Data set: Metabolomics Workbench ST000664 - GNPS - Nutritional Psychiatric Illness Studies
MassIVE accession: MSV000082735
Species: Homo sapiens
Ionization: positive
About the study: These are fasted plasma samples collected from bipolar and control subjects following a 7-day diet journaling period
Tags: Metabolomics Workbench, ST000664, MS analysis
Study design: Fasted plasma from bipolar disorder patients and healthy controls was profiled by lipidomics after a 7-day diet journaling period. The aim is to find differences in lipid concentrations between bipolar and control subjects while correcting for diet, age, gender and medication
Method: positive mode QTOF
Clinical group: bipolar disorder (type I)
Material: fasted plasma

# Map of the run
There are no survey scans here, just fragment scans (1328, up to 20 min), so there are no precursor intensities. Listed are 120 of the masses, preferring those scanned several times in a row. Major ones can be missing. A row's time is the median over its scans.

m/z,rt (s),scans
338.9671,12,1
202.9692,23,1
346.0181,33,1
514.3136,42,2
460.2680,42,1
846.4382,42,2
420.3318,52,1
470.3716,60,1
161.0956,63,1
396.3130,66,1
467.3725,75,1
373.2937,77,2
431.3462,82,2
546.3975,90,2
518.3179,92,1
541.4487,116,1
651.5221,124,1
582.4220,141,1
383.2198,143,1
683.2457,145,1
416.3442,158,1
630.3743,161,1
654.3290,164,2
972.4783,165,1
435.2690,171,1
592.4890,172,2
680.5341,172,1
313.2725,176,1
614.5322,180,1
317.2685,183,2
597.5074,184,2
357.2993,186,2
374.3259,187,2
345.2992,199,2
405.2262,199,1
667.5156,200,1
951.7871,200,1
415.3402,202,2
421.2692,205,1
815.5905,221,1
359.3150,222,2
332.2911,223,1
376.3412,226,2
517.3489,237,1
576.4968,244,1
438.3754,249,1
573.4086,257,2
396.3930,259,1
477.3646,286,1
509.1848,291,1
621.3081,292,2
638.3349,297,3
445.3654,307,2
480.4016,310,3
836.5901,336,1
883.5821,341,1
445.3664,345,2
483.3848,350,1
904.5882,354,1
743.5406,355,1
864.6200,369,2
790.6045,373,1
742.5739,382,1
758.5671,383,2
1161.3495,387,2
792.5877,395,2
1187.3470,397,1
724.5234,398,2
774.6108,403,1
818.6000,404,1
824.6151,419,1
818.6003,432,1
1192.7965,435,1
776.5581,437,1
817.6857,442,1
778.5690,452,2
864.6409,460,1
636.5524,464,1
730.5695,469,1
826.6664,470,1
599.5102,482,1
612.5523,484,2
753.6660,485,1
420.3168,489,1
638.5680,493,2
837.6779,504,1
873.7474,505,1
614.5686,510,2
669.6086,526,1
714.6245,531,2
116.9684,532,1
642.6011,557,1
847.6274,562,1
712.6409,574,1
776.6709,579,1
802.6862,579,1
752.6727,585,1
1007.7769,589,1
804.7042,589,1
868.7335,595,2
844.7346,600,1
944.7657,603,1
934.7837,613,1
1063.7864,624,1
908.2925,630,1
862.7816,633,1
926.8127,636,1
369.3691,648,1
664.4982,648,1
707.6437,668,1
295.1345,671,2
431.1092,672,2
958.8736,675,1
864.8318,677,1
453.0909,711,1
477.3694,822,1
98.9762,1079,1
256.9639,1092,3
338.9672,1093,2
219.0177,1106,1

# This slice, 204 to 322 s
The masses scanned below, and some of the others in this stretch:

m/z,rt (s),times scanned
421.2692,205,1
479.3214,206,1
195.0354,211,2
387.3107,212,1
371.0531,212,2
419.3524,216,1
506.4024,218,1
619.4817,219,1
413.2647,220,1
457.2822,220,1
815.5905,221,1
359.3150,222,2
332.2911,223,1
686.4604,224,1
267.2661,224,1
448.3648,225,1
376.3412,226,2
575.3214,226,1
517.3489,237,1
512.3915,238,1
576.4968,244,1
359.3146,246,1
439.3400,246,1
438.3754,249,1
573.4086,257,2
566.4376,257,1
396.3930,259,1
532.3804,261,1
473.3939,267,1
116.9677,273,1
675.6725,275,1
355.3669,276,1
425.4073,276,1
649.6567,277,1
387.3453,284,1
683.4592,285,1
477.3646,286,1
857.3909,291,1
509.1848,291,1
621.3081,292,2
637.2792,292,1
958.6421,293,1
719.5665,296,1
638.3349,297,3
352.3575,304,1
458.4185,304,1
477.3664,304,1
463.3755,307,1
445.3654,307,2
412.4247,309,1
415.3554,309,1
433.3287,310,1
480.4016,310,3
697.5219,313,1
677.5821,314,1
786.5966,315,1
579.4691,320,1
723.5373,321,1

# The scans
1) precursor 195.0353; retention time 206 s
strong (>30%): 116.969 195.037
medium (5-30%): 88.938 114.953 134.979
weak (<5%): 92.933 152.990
Reads as inorganic or metal-containing ion. Estimated probability 0.80.

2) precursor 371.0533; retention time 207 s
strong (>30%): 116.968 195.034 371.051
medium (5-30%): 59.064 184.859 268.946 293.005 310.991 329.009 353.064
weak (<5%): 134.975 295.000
Reads as metal adduct ion. Estimated probability 0.78.

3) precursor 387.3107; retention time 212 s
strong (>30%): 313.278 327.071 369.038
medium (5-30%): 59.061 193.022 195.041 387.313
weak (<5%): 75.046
Tentative composition C22H43O5+. A better scan would help confirm this. Some main peaks are unassigned, so the spectrum may be mixed.

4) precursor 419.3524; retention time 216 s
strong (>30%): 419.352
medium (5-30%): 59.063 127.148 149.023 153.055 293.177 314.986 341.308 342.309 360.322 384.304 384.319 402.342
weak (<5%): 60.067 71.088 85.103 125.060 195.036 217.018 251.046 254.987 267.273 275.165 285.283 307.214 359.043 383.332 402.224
Neutral losses: H2O + NH3 to 384.319, 2 H2O to 383.332, C6H6 to 341.308. Fragments with one fitting formula: 127.148 C9H19+. No confident formula. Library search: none.

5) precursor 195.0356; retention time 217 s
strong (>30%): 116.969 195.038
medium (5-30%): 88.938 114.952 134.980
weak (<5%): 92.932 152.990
Reads as inorganic or metal-containing ion. Estimated probability 0.80.

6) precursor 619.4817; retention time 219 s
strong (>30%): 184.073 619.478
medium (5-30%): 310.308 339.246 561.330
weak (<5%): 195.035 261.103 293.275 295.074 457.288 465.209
Likely the lipid SM 28:1;O2 (C33H67N2O6P, [M+H]+). Estimated probability 0.88.
Fragment ions: 619.478: precursor; 184.073: C5H15NO4P+

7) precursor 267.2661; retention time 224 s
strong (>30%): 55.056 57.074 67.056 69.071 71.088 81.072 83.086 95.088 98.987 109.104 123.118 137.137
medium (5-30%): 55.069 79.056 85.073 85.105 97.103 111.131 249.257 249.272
Neutral losses: H2O to 249.257. No confident formula. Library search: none.

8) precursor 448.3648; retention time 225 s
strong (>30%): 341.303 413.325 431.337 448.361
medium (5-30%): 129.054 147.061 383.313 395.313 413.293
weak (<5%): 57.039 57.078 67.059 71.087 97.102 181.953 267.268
Tentative composition C24H50NO6+.
Fragment ions: 448.361: precursor; 431.337: C24H47O6+ loss of NH3; 413.325: C24H45O5+ loss of H2O + NH3; 395.313: C24H43O4+ loss of 2 H2O + NH3; 383.313: C23H43O4+; 341.303: C21H41O3+; 129.054: C6H9O3+

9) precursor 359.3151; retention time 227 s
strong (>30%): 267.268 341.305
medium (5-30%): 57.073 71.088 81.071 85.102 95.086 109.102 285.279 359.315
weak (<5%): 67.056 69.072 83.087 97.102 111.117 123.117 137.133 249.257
C21H42O4, [M+H]+: MG 18:0 or an isomer (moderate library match). Class: monoacylglycerol.
Fragment ions: 359.315: precursor; 341.305: C21H41O3+ loss of H2O; 285.279: C18H37O2+ loss of C3H6O2; 267.268: C18H35O+ loss of C3H8O3; 249.257: C18H33+; 137.133: C10H17+; 123.117: C9H15+; 111.117: C8H15+; 109.102: C8H13+; 97.102: C7H13+; 95.086: C7H11+; 85.102: C6H13+; 83.087: C6H11+

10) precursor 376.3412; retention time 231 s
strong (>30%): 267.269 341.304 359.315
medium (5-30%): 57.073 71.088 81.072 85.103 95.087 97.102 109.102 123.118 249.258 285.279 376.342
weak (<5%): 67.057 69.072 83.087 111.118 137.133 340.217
Comes out with scan 9, and together they fit one molecule, C21H42O4, as [M+H]+ there and [M+NH4]+ here. The ion is then C21H46NO4+.
Fragment ions: 376.342: precursor; 359.315: C21H43O4+ loss of NH3; 341.304: C21H41O3+ loss of H2O + NH3; 285.279: C18H37O2+ loss of C3H9NO2; 267.269: C18H35O+; 249.258: C18H33+; 137.133: C10H17+; 123.118: C9H15+; 109.102: C8H13+; 97.102: C7H13+

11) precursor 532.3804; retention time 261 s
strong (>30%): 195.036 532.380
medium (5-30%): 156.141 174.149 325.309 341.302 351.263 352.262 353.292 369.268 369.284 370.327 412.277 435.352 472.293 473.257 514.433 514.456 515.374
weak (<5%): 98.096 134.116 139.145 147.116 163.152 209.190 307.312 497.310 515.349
Fragments with one fitting formula: 98.096 C6H12N+. No confident formula. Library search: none.

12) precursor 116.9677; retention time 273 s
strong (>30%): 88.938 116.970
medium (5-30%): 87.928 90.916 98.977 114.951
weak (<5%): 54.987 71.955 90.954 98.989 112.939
Reads as inorganic or metal-containing ion. Estimated probability 0.80.

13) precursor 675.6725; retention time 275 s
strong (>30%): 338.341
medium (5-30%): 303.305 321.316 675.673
Composition C44H87N2O2+; not identified further. Estimated probability 0.98. Class: Fatty Acyls.
Fragment ions: 675.673: precursor; 338.341: C22H44NO+; 321.316: C22H41O+; 303.305: C22H39+

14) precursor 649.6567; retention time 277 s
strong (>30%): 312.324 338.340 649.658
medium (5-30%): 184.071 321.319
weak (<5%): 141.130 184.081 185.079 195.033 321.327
Tentative composition C42H85N2O2+. Estimated probability 0.62.
Fragment ions: 649.658: precursor; 338.340: C22H44NO+; 321.327: C21H41N2+; 312.324: C20H42NO+

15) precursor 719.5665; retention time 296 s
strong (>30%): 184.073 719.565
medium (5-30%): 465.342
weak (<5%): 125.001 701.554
Ion C39H80N2O7P+, likely [M+H]+ of C39H79N2O7P; structure open. Estimated probability 0.92.
Fragment ions: 719.565: precursor; 465.342: C23H50N2O5P+; 184.073: C5H15NO4P+

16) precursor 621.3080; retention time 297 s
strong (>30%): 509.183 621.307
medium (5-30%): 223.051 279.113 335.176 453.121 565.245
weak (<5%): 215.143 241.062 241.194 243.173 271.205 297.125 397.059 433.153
Ion C33H51O7P2+, likely [M+H]+ of C33H50O7P2; structure open. Estimated probability 0.94. Class: Benzene and substituted derivatives.
Fragment ions: 621.307: precursor; 565.245: C29H43O7P2+ loss of C4H8; 509.183: C25H35O7P2+; 453.121: C21H27O7P2+; 433.153: C19H31O7P2+; 397.059: C17H19O7P2+; 271.205: C19H27O+; 215.143: C15H19O+

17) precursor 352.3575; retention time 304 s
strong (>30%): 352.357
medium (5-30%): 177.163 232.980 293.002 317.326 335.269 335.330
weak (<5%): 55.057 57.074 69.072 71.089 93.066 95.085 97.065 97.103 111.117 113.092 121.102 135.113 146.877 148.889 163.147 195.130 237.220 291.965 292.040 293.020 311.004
Tentative composition C23H46NO+. A better scan would help confirm this.

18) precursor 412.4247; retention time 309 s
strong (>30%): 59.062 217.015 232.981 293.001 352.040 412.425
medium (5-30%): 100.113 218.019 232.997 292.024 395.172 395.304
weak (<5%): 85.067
Fragments with one fitting formula: 100.113 C6H14N+, 59.062 C2H7N2+. No confident formula. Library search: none.

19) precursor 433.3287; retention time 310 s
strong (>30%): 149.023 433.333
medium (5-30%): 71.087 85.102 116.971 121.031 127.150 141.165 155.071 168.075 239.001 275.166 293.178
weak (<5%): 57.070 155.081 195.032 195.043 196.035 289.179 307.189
Ion C27H45O4+, likely [M+H]+ of C27H44O4; structure open. Estimated probability 0.95.
Fragment ions: 433.333: precursor; 293.178: C17H25O4+; 275.166: C17H23O3+; 155.071: C8H11O3+; 149.023: C8H5O3+; 85.102: C6H13+; 71.087: C5H11+; 57.070: C4H9+
Chance of each structure for C27H44O4 [M+H]+: 2-O-decyl 1-O-nonyl benzene-1,2-dicarboxylate, CCCCCCCCCCOC(=O)c1ccccc1C(=O)OCCCCCCCCC 0.11; something else 0.89

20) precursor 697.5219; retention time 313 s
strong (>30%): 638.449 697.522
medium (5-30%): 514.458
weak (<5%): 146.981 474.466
Lipid SM 32:1;O2 (C37H75N2O6P, [M+Na]+); chains and positions are not fixed. Estimated probability 0.97.
Fragment ions: 697.522: precursor; 638.449: C34H66NNaO6P+ loss of C3H9N

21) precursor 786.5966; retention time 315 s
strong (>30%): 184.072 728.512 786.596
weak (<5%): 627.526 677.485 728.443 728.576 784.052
[M+H]+ of PC 36:2, C44H84NO8P (rule-based lipid annotation).

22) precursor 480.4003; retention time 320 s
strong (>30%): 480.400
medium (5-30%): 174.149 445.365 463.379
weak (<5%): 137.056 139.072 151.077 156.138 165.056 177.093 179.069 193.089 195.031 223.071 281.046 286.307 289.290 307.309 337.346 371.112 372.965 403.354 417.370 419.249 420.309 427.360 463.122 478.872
Neutral losses: NH3 to 463.379, H2O + NH3 to 445.365. No confident formula. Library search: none.

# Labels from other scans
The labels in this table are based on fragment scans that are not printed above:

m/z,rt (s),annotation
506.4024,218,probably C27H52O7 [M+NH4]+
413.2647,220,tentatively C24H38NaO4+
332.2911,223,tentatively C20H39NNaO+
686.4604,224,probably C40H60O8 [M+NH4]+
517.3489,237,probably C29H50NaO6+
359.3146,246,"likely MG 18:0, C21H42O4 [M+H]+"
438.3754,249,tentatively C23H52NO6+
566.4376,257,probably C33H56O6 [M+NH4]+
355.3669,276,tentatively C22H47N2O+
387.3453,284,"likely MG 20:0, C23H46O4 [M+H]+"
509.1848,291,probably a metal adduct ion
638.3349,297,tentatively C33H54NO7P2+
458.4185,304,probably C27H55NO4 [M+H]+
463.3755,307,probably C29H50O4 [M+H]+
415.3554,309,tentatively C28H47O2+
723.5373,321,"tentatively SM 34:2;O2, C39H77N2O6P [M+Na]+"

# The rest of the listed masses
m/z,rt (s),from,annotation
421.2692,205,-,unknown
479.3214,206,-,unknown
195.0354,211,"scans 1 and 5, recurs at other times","probably an inorganic or metal-containing ion (perhaps background, or a peak's tail)"
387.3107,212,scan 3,tentatively C22H43O5+ (the spectrum may be mixed)
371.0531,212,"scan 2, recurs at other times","probably a metal adduct ion (perhaps background, or a peak's tail)"
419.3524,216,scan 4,unknown
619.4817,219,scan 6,"likely SM 28:1;O2, C33H67N2O6P [M+H]+"
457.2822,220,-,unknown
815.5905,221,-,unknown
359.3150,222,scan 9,"tentatively MG 18:0 or an isomer, C21H42O4 [M+H]+"
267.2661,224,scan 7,unknown
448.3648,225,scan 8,tentatively C24H50NO6+
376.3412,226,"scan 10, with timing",probably [M+NH4]+ of the molecule that gives 359.3150 (tentatively MG 18:0 or an isomer)
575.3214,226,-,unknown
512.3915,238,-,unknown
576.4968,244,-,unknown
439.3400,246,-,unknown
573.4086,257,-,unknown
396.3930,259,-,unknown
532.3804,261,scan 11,unknown
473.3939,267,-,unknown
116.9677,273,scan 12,probably an inorganic or metal-containing ion
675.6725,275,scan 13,C44H87N2O2+
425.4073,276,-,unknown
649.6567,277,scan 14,tentatively C42H85N2O2+
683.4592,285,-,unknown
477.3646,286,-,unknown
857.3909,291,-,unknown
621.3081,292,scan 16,probably C33H50O7P2 [M+H]+
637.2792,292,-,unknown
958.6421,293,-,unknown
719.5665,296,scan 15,probably C39H79N2O7P [M+H]+
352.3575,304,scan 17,tentatively C23H46NO+
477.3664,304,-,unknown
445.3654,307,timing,probably [M+H-H2O]+ of the molecule that gives 463.3755 (C29H50O4)
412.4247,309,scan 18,unknown
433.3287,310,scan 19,probably C27H44O4 [M+H]+
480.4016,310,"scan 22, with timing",probably [M+NH4]+ of the molecule that gives 463.3755 (C29H50O4)
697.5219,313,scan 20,"SM 32:1;O2, C37H75N2O6P [M+Na]+"
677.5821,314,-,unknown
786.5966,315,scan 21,"PC 36:2, C44H84NO8P [M+H]+"
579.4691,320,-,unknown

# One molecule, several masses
- At 222 s, 2 masses probably come from one molecule, tentatively MG 18:0 or an isomer (C21H42O4): 359.3150 [M+H]+ and 376.3412 [M+NH4]+.
- At 307 s, 3 masses probably come from one molecule, C29H50O4: 463.3755 [M+H]+, 480.4016 [M+NH4]+ and 445.3654 [M+H-H2O]+.